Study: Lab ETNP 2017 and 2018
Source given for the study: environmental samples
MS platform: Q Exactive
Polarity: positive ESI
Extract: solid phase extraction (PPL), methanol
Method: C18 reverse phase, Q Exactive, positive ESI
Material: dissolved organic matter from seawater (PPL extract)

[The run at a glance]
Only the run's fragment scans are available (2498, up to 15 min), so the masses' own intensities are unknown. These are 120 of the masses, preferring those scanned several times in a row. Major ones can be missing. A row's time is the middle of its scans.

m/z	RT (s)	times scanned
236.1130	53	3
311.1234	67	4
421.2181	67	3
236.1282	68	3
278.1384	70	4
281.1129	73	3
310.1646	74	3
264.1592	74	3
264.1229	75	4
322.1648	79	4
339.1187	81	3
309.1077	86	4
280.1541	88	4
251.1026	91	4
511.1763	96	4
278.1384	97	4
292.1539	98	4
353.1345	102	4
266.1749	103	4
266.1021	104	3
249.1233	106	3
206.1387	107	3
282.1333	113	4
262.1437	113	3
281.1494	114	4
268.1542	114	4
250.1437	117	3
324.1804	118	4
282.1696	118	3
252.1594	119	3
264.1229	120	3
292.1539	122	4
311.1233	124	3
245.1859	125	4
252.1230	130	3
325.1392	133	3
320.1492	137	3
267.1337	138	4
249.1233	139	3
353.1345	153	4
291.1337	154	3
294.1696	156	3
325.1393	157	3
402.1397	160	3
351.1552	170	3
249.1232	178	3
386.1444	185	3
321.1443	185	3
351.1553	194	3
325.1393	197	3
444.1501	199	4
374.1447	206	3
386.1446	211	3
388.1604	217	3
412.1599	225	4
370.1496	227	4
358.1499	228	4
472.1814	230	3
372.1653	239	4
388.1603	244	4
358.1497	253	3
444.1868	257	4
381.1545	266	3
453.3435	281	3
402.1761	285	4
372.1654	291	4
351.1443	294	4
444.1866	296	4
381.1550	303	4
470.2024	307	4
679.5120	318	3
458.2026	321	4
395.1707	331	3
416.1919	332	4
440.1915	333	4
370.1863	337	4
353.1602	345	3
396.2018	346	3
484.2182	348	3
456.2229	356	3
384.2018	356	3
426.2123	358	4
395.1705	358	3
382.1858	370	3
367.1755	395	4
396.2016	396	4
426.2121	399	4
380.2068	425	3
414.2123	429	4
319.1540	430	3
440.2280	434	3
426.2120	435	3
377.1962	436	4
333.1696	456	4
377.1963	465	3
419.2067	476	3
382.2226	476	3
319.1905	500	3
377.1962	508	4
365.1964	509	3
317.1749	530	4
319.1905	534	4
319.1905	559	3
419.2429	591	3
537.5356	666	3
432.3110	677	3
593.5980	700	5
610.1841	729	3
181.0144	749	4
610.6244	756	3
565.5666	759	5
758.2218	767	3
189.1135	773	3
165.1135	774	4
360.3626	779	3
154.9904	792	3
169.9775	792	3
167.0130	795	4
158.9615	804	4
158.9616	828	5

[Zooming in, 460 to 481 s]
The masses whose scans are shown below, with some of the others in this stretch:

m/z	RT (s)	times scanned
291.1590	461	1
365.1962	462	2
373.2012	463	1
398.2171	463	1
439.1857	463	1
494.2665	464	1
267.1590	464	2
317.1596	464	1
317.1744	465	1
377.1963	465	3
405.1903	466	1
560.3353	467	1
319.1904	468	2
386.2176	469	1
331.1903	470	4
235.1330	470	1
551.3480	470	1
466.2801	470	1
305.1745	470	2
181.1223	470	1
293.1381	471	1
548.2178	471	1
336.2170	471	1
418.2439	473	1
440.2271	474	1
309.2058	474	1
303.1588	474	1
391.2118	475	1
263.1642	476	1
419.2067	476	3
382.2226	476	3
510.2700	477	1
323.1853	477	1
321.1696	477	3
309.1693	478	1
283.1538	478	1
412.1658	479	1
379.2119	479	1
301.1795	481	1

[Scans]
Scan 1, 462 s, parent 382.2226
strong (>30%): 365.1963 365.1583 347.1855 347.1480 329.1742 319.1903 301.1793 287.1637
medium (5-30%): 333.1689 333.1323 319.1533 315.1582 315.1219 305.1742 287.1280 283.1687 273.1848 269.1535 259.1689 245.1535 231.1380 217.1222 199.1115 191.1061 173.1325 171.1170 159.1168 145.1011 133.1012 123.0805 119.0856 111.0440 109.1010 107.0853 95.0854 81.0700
C20H32NO6+; most likely C20H28O6 as [M+NH4]+. No structure assigned. Confidence 0.97.
Fragment ions: 365.1963 C20H29O6+; 347.1855 C20H27O5+; 333.1689 C19H25O5+; 329.1742 C20H25O4+; 319.1903 C19H27O4+; 319.1533 C18H23O5+; 315.1582 C19H23O4+; 305.1742 C18H25O4+; 301.1793 C19H25O3+; 287.1637 C18H23O3+; 287.1280 C17H19O4+; 283.1687 C19H23O2+; 273.1848 C18H25O2+; 269.1535 C18H21O2+; 259.1689 C17H23O2+; 245.1535 C16H21O2+; 231.1380 C15H19O2+; 217.1222 C14H17O2+; 199.1115 C14H15O+; 191.1061 C12H15O2+; 173.1325 C13H17+; 171.1170 C13H15+; 159.1168 C12H15+; 123.0805 C8H11O+; 119.0856 C9H11+; 111.0440 C6H7O2+; 109.1010 C8H13+; 107.0853 C8H11+; 95.0854 C7H11+; 81.0700 C6H9+

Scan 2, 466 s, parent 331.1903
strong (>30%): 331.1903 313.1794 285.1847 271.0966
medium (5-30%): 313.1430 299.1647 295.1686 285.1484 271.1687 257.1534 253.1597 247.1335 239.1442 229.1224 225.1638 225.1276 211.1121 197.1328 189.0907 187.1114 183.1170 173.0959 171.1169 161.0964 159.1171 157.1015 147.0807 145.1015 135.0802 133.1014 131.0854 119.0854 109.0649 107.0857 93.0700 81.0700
Ion formula C20H27O4+; adduct and structure open. Confidence 0.99.
Fragment ions: 331.1903 C20H27O4+ (precursor); 313.1794 C20H25O3+; 299.1647 C19H23O3+; 295.1686 C20H23O2+; 285.1847 C19H25O2+; 285.1484 C18H21O3+; 271.1687 C18H23O2+; 257.1534 C17H21O2+; 247.1335 C15H19O3+; 229.1224 C15H17O2+; 225.1638 C17H21+; 225.1276 C16H17O+; 211.1121 C15H15O+; 197.1328 C15H17+; 189.0907 C12H13O2+; 187.1114 C13H15O+; 183.1170 C14H15+; 173.0959 C12H13O+; 171.1169 C13H15+; 161.0964 C11H13O+; 159.1171 C12H15+; 157.1015 C12H13+; 147.0807 C10H11O+; 135.0802 C9H11O+; 131.0854 C10H11+; 119.0854 C9H11+; 109.0649 C7H9O+; 107.0857 C8H11+; 93.0700 C7H9+; 81.0700 C6H9+

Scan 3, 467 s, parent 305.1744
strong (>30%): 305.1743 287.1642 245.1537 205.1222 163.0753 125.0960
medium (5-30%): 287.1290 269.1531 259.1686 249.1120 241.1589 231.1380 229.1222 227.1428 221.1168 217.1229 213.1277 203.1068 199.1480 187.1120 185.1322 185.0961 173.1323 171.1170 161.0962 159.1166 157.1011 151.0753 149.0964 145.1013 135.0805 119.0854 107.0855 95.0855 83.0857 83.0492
Ion formula C18H25O4+; adduct and structure open. Confidence 1.00.
Fragment ions: 305.1743 C18H25O4+ (precursor); 287.1642 C18H23O3+; 269.1531 C18H21O2+; 259.1686 C17H23O2+; 249.1120 C14H17O4+; 245.1537 C16H21O2+; 241.1589 C17H21O+; 231.1380 C15H19O2+; 229.1222 C15H17O2+; 227.1428 C16H19O+; 221.1168 C13H17O3+; 217.1229 C14H17O2+; 213.1277 C15H17O+; 205.1222 C13H17O2+; 203.1068 C13H15O2+; 199.1480 C15H19+; 187.1120 C13H15O+; 185.1322 C14H17+; 185.0961 C13H13O+; 173.1323 C13H17+; 171.1170 C13H15+; 163.0753 C10H11O2+; 161.0962 C11H13O+; 159.1166 C12H15+; 157.1011 C12H13+; 151.0753 C9H11O2+; 149.0964 C10H13O+; 135.0805 C9H11O+; 125.0960 C8H13O+; 119.0854 C9H11+; 107.0855 C8H11+; 95.0855 C7H11+; 83.0857 C6H11+; 83.0492 C5H7O+

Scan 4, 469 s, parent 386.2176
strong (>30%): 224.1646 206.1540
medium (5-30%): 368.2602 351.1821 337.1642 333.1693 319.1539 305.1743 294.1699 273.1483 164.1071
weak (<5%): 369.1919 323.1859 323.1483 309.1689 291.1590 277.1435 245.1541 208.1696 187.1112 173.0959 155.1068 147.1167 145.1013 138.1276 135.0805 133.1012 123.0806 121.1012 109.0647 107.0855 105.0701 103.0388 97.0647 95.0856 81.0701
Ion formula C19H32NO7+; adduct and structure open. Confidence 0.99.
Fragment ions: 337.1642 C18H25O6+; 333.1693 C19H25O5+; 323.1859 C18H27O5+; 323.1483 C17H23O6+; 319.1539 C18H23O5+; 309.1689 C17H25O5+; 305.1743 C18H25O4+; 294.1699 C16H24NO4+; 291.1590 C17H23O4+; 273.1483 C17H21O3+; 224.1646 C13H22NO2+; 206.1540 C13H20NO+; 164.1071 C10H14NO+; 155.1068 C9H15O2+; 135.0805 C9H11O+; 123.0806 C8H11O+; 121.1012 C9H13+; 105.0701 C8H9+; 103.0388 C4H7O3+; 81.0701 C6H9+

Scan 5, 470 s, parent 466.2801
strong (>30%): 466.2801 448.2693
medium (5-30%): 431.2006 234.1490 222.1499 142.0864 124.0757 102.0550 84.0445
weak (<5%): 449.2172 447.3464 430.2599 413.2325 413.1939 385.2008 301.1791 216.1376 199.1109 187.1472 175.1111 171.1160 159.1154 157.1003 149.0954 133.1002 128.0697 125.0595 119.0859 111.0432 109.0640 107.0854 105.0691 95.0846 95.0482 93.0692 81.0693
Ion formula C25H40NO7+; adduct and structure open. Confidence 1.00.
Fragment ions: 466.2801 C25H40NO7+ (precursor); 448.2693 C25H38NO6+; 234.1490 C14H20NO2+; 142.0864 C7H12NO2+; 125.0595 C7H9O2+; 124.0757 C7H10NO+; 102.0550 C4H8NO2+; 84.0445 C4H6NO+

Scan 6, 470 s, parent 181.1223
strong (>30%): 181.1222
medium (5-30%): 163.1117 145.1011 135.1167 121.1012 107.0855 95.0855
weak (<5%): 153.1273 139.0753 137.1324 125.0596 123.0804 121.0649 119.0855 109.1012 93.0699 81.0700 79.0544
Level 2: Dihydroactinidiolide | C11H16O2 | [M+H]+ | CC1(C)CCCC2(C)OC(=O)C=C12. Compound class: Organoheterocyclic compounds / Benzofurans.
Fragment ions: 181.1222 C11H17O2+ (precursor); 163.1117 C11H15O+; 153.1273 C10H17O+; 139.0753 C8H11O2+; 137.1324 C10H17+; 135.1167 C10H15+; 125.0596 C7H9O2+; 123.0804 C8H11O+; 121.1012 C9H13+; 119.0855 C9H11+; 109.1012 C8H13+; 107.0855 C8H11+; 95.0855 C7H11+; 93.0699 C7H9+; 81.0700 C6H9+

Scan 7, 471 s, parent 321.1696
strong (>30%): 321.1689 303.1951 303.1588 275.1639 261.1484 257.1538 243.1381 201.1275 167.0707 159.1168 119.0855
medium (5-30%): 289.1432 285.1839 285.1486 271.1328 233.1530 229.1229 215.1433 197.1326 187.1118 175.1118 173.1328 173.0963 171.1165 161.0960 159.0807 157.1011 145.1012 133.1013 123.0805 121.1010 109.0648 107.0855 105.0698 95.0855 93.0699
C18H25O5+; most likely C18H24O5 as [M+H]+. No structure assigned. Confidence 0.89.
Fragment ions: 321.1689 C18H25O5+ (precursor); 303.1588 C18H23O4+; 289.1432 C17H21O4+; 285.1486 C18H21O3+; 275.1639 C17H23O3+; 271.1328 C17H19O3+; 261.1484 C16H21O3+; 257.1538 C17H21O2+; 243.1381 C16H19O2+; 233.1530 C15H21O2+; 229.1229 C15H17O2+; 215.1433 C15H19O+; 201.1275 C14H17O+; 197.1326 C15H17+; 187.1118 C13H15O+; 175.1118 C12H15O+; 173.1328 C13H17+; 173.0963 C12H13O+; 171.1165 C13H15+; 167.0707 C9H11O3+; 161.0960 C11H13O+; 159.1168 C12H15+; 159.0807 C11H11O+; 157.1011 C12H13+; 123.0805 C8H11O+; 121.1010 C9H13+; 119.0855 C9H11+; 109.0648 C7H9O+; 107.0855 C8H11+; 105.0698 C8H9+; 95.0855 C7H11+; 93.0699 C7H9+

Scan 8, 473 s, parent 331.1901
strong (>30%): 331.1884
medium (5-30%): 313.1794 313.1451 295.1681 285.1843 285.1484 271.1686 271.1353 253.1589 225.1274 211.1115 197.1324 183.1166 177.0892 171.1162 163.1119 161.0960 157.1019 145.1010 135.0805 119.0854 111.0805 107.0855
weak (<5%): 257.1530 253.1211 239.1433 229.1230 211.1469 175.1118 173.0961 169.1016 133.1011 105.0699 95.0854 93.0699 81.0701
Ion formula C20H27O4+; adduct and structure open. Confidence 0.99.
Fragment ions: 331.1884 C20H27O4+ (precursor); 313.1794 C20H25O3+; 285.1843 C19H25O2+; 285.1484 C18H21O3+; 271.1686 C18H23O2+; 257.1530 C17H21O2+; 253.1589 C18H21O+; 239.1433 C17H19O+; 229.1230 C15H17O2+; 225.1274 C16H17O+; 211.1115 C15H15O+; 197.1324 C15H17+; 183.1166 C14H15+; 175.1118 C12H15O+; 173.0961 C12H13O+; 171.1162 C13H15+; 169.1016 C13H13+; 163.1119 C11H15O+; 161.0960 C11H13O+; 157.1019 C12H13+; 135.0805 C9H11O+; 119.0854 C9H11+; 111.0805 C7H11O+; 107.0855 C8H11+; 105.0699 C8H9+; 95.0854 C7H11+; 93.0699 C7H9+; 81.0701 C6H9+

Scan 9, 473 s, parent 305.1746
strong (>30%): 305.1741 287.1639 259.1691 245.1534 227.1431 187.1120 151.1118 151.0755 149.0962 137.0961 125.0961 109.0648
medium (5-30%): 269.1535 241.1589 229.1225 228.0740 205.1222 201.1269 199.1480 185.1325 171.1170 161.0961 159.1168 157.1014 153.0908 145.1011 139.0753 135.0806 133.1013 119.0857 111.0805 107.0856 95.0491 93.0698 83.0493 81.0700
Ion formula C18H25O4+; adduct and structure open. Confidence 1.00.
Fragment ions: 305.1741 C18H25O4+ (precursor); 287.1639 C18H23O3+; 269.1535 C18H21O2+; 259.1691 C17H23O2+; 245.1534 C16H21O2+; 241.1589 C17H21O+; 229.1225 C15H17O2+; 227.1431 C16H19O+; 205.1222 C13H17O2+; 201.1269 C14H17O+; 199.1480 C15H19+; 187.1120 C13H15O+; 185.1325 C14H17+; 171.1170 C13H15+; 161.0961 C11H13O+; 159.1168 C12H15+; 157.1014 C12H13+; 153.0908 C9H13O2+; 151.1118 C10H15O+; 151.0755 C9H11O2+; 149.0962 C10H13O+; 139.0753 C8H11O2+; 137.0961 C9H13O+; 135.0806 C9H11O+; 125.0961 C8H13O+; 119.0857 C9H11+; 111.0805 C7H11O+; 109.0648 C7H9O+; 107.0856 C8H11+; 95.0491 C6H7O+; 93.0698 C7H9+; 83.0493 C5H7O+; 81.0700 C6H9+

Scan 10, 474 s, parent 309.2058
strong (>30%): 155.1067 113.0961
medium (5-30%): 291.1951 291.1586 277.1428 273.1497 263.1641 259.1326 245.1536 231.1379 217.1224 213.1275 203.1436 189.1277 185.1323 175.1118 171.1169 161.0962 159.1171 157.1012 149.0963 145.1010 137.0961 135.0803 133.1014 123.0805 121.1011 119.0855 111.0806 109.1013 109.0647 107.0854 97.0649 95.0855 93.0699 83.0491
Ion formula C18H29O4+; adduct and structure open. Confidence 1.00.
Fragment ions: 291.1951 C18H27O3+; 263.1641 C16H23O3+; 245.1536 C16H21O2+; 231.1379 C15H19O2+; 213.1275 C15H17O+; 203.1436 C14H19O+; 189.1277 C13H17O+; 175.1118 C12H15O+; 161.0962 C11H13O+; 159.1171 C12H15+; 157.1012 C12H13+; 155.1067 C9H15O2+; 149.0963 C10H13O+; 137.0961 C9H13O+; 135.0803 C9H11O+; 123.0805 C8H11O+; 121.1011 C9H13+; 119.0855 C9H11+; 113.0961 C7H13O+; 111.0806 C7H11O+; 109.1013 C8H13+; 109.0647 C7H9O+; 107.0854 C8H11+; 97.0649 C6H9O+; 95.0855 C7H11+; 93.0699 C7H9+; 83.0491 C5H7O+

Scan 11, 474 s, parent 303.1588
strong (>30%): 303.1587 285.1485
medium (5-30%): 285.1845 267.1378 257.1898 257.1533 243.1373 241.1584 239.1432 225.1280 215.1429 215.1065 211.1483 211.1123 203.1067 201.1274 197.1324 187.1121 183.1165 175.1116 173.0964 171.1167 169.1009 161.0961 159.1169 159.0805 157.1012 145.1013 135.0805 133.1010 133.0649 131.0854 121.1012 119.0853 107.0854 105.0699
Ion formula C18H23O4+; adduct and structure open. Confidence 1.00.
Fragment ions: 303.1587 C18H23O4+ (precursor); 285.1485 C18H21O3+; 267.1378 C18H19O2+; 257.1533 C17H21O2+; 243.1373 C16H19O2+; 241.1584 C17H21O+; 239.1432 C17H19O+; 225.1280 C16H17O+; 215.1429 C15H19O+; 215.1065 C14H15O2+; 211.1483 C16H19+; 211.1123 C15H15O+; 203.1067 C13H15O2+; 201.1274 C14H17O+; 197.1324 C15H17+; 187.1121 C13H15O+; 183.1165 C14H15+; 175.1116 C12H15O+; 173.0964 C12H13O+; 171.1167 C13H15+; 169.1009 C13H13+; 161.0961 C11H13O+; 159.1169 C12H15+; 159.0805 C11H11O+; 157.1012 C12H13+; 135.0805 C9H11O+; 133.0649 C9H9O+; 131.0854 C10H11+; 121.1012 C9H13+; 119.0853 C9H11+; 107.0854 C8H11+; 105.0699 C8H9+

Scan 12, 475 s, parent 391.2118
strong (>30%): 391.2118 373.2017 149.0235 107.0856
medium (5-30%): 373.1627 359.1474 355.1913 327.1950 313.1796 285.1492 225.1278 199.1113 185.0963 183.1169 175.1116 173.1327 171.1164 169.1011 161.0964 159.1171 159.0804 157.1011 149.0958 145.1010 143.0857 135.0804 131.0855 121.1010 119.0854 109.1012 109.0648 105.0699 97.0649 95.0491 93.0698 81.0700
Ion formula C22H31O6+; adduct and structure open. Confidence 1.00.
Fragment ions: 391.2118 C22H31O6+ (precursor); 373.2017 C22H29O5+; 355.1913 C22H27O4+; 327.1950 C21H27O3+; 313.1796 C20H25O3+; 285.1492 C18H21O3+; 225.1278 C16H17O+; 199.1113 C14H15O+; 185.0963 C13H13O+; 183.1169 C14H15+; 175.1116 C12H15O+; 173.1327 C13H17+; 171.1164 C13H15+; 169.1011 C13H13+; 161.0964 C11H13O+; 159.1171 C12H15+; 159.0804 C11H11O+; 157.1011 C12H13+; 149.0958 C10H13O+; 149.0235 C8H5O3+; 143.0857 C11H11+; 135.0804 C9H11O+; 131.0855 C10H11+; 121.1010 C9H13+; 119.0854 C9H11+; 109.1012 C8H13+; 109.0648 C7H9O+; 107.0856 C8H11+; 105.0699 C8H9+; 97.0649 C6H9O+; 95.0491 C6H7O+; 93.0698 C7H9+; 81.0700 C6H9+

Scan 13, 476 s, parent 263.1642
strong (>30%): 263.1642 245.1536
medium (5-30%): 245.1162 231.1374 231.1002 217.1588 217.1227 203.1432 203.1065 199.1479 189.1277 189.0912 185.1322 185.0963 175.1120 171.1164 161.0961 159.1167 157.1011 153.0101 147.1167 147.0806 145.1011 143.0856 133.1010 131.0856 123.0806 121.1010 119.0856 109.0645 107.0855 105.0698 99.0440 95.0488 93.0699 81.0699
Ion formula C16H23O3+; adduct and structure open. Confidence 1.00.
Fragment ions: 263.1642 C16H23O3+ (precursor); 245.1536 C16H21O2+; 231.1374 C15H19O2+; 217.1588 C15H21O+; 217.1227 C14H17O2+; 203.1432 C14H19O+; 203.1065 C13H15O2+; 199.1479 C15H19+; 189.1277 C13H17O+; 189.0912 C12H13O2+; 185.1322 C14H17+; 185.0963 C13H13O+; 175.1120 C12H15O+; 171.1164 C13H15+; 161.0961 C11H13O+; 159.1167 C12H15+; 157.1011 C12H13+; 147.1167 C11H15+; 147.0806 C10H11O+; 143.0856 C11H11+; 131.0856 C10H11+; 123.0806 C8H11O+; 121.1010 C9H13+; 119.0856 C9H11+; 109.0645 C7H9O+; 107.0855 C8H11+; 105.0698 C8H9+; 99.0440 C5H7O2+; 95.0488 C6H7O+; 93.0699 C7H9+; 81.0699 C6H9+

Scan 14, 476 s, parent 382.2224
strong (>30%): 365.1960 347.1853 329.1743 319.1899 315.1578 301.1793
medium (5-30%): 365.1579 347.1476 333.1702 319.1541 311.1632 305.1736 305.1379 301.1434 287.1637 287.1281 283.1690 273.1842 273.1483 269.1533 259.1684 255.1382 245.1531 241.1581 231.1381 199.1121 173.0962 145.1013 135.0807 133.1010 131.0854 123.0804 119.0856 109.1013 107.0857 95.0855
C20H32NO6+; most likely C20H28O6 as [M+NH4]+. No structure assigned. Confidence 0.96.
Fragment ions: 365.1960 C20H29O6+; 347.1853 C20H27O5+; 333.1702 C19H25O5+; 329.1743 C20H25O4+; 319.1899 C19H27O4+; 319.1541 C18H23O5+; 311.1632 C20H23O3+; 305.1736 C18H25O4+; 305.1379 C17H21O5+; 301.1793 C19H25O3+; 301.1434 C18H21O4+; 287.1637 C18H23O3+; 287.1281 C17H19O4+; 283.1690 C19H23O2+; 273.1842 C18H25O2+; 273.1483 C17H21O3+; 269.1533 C18H21O2+; 259.1684 C17H23O2+; 255.1382 C17H19O2+; 245.1531 C16H21O2+; 241.1581 C17H21O+; 231.1381 C15H19O2+; 199.1121 C14H15O+; 173.0962 C12H13O+; 135.0807 C9H11O+; 131.0854 C10H11+; 123.0804 C8H11O+; 119.0856 C9H11+; 109.1013 C8H13+; 107.0857 C8H11+; 95.0855 C7H11+

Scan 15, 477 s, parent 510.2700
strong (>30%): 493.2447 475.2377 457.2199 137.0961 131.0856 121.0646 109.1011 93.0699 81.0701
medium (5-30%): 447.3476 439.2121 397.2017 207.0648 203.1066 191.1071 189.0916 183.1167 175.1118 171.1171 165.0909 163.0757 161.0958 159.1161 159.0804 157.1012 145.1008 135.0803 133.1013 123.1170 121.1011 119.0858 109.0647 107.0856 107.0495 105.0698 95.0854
C26H40NO9+; most likely C26H36O9 as [M+NH4]+. No structure assigned. Confidence 0.98.
Fragment ions: 439.2121 C26H31O6+; 397.2017 C24H29O5+; 207.0648 C11H11O4+; 203.1066 C13H15O2+; 191.1071 C12H15O2+; 189.0916 C12H13O2+; 183.1167 C14H15+; 175.1118 C12H15O+; 171.1171 C13H15+; 165.0909 C10H13O2+; 163.0757 C10H11O2+; 161.0958 C11H13O+; 159.1161 C12H15+; 159.0804 C11H11O+; 157.1012 C12H13+; 137.0961 C9H13O+; 135.0803 C9H11O+; 131.0856 C10H11+; 123.1170 C9H15+; 121.1011 C9H13+; 121.0646 C8H9O+; 119.0858 C9H11+; 109.1011 C8H13+; 109.0647 C7H9O+; 107.0856 C8H11+; 107.0495 C7H7O+; 105.0698 C8H9+; 95.0854 C7H11+; 93.0699 C7H9+; 81.0701 C6H9+

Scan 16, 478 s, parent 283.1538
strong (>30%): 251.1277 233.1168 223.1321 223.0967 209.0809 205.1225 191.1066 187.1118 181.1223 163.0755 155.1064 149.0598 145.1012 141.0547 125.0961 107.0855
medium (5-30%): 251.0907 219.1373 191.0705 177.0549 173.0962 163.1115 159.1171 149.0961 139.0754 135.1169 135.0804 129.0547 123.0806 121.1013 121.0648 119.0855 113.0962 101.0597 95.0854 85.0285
Ion formula C15H23O5+; adduct and structure open. Confidence 1.00.
Fragment ions: 251.1277 C14H19O4+; 233.1168 C14H17O3+; 223.1321 C13H19O3+; 223.0967 C12H15O4+; 219.1373 C14H19O2+; 209.0809 C11H13O4+; 205.1225 C13H17O2+; 191.1066 C12H15O2+; 187.1118 C13H15O+; 181.1223 C11H17O2+; 173.0962 C12H13O+; 163.1115 C11H15O+; 163.0755 C10H11O2+; 159.1171 C12H15+; 155.1064 C9H15O2+; 149.0961 C10H13O+; 149.0598 C9H9O2+; 141.0547 C7H9O3+; 139.0754 C8H11O2+; 135.1169 C10H15+; 135.0804 C9H11O+; 129.0547 C6H9O3+; 125.0961 C8H13O+; 123.0806 C8H11O+; 121.1013 C9H13+; 121.0648 C8H9O+; 119.0855 C9H11+; 113.0962 C7H13O+; 107.0855 C8H11+; 101.0597 C5H9O2+; 95.0854 C7H11+; 85.0285 C4H5O2+

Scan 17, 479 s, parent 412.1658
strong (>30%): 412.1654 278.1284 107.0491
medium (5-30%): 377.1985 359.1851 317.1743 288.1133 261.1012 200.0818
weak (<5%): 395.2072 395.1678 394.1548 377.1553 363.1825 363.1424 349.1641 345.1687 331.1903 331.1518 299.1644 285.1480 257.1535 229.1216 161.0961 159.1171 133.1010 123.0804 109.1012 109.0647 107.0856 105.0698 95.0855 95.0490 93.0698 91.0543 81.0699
Best structure, with high confidence: Coelenteramide, O=C(Cc1ccc(O)cc1)Nc1ncc(-c2ccc(O)cc2)nc1Cc1ccccc1 (C25H21N3O3, [M+H]+). Confidence 0.97. Likely class: Benzene and substituted derivatives.
Possible structures for C25H21N3O3 [M+H]+ (probability): Coelenteramide, O=C(Cc1ccc(O)cc1)Nc1ncc(-c2ccc(O)cc2)nc1Cc1ccccc1 (0.97); something else (0.03)
Fragment ions: 412.1654 C25H22N3O3+ (precursor); 394.1548 C25H20N3O2+; 288.1133 C18H14N3O+; 278.1284 C17H16N3O+; 261.1012 C17H13N2O+; 200.0818 C11H10N3O+; 107.0491 C7H7O+ hydroxybenzyl; 95.0855 C7H11+; 91.0543 C7H7+ benzyl/tropylium

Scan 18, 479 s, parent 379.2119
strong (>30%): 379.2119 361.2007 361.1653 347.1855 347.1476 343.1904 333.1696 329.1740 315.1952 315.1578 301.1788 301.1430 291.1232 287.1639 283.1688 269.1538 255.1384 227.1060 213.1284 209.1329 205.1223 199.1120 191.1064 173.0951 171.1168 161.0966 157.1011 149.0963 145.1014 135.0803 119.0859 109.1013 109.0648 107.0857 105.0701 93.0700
C21H31O6+; most likely C21H30O6 as [M+H]+. No structure assigned. Confidence 0.83.
Possible structures for C21H30O6 [M+H]+ (probability): COC1C(=O)C2C3(C)C(CC4C(C)CC(=O)C(O)C42C)OC(=O)CC3C1C (0.06); Nigakilactone a, COC1=CC(C)C2CC3OC(=O)CC4C(C)C(O)C(O)C(C2(C)C1=O)C34C (0.05); something else (0.89)
Fragment ions: 379.2119 C21H31O6+ (precursor); 361.2007 C21H29O5+; 347.1855 C20H27O5+; 343.1904 C21H27O4+; 333.1696 C19H25O5+; 329.1740 C20H25O4+; 315.1952 C20H27O3+; 301.1788 C19H25O3+; 301.1430 C18H21O4+; 291.1232 C16H19O5+; 287.1639 C18H23O3+; 283.1688 C19H23O2+; 269.1538 C18H21O2+; 205.1223 C13H17O2+; 199.1120 C14H15O+; 191.1064 C12H15O2+; 173.0951 C12H13O+; 171.1168 C13H15+; 161.0966 C11H13O+; 157.1011 C12H13+; 149.0963 C10H13O+; 135.0803 C9H11O+; 119.0859 C9H11+; 109.1013 C8H13+; 109.0648 C7H9O+; 107.0857 C8H11+; 105.0701 C8H9+; 93.0700 C7H9+

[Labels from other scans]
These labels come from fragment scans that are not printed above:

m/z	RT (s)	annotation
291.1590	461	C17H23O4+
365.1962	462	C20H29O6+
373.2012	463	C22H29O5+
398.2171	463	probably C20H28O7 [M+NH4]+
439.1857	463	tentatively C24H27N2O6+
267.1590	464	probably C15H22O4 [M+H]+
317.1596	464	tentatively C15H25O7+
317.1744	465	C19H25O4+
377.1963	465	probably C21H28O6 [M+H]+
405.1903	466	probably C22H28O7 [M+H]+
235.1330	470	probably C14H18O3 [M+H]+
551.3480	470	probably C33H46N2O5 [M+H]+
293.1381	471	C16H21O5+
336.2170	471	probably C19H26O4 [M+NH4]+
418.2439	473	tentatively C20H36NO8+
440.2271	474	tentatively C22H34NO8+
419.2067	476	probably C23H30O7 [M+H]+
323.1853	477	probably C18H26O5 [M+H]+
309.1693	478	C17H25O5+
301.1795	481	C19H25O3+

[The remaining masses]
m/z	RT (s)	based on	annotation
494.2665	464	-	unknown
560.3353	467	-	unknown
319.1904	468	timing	probably [M+H]+ of the molecule that gives 336.2170 (C19H26O4)
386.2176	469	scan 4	C19H32NO7+
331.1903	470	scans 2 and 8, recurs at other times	C20H27O4+ (perhaps background, or a peak's tail)
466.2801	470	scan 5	C25H40NO7+
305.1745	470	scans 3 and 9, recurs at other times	C18H25O4+ (perhaps background, or a peak's tail)
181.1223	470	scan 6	putatively Dihydroactinidiolide, C11H16O2 [M+H]+
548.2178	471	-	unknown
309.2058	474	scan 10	C18H29O4+
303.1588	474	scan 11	C18H23O4+
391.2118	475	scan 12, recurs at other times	C22H31O6+ (perhaps background, or a peak's tail)
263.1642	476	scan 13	C16H23O3+
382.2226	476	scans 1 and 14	probably C20H28O6 [M+NH4]+
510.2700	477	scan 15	probably C26H36O9 [M+NH4]+
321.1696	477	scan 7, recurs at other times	probably C18H24O5 [M+H]+ (perhaps background, or a peak's tail)
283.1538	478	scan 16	C15H23O5+
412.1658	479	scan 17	Coelenteramide, C25H21N3O3 [M+H]+
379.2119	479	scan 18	probably C21H30O6 [M+H]+

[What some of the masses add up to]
- At 471 s, 2 masses probably come from one molecule, C19H26O4: 336.2170 [M+NH4]+ and 319.1904 [M+H]+.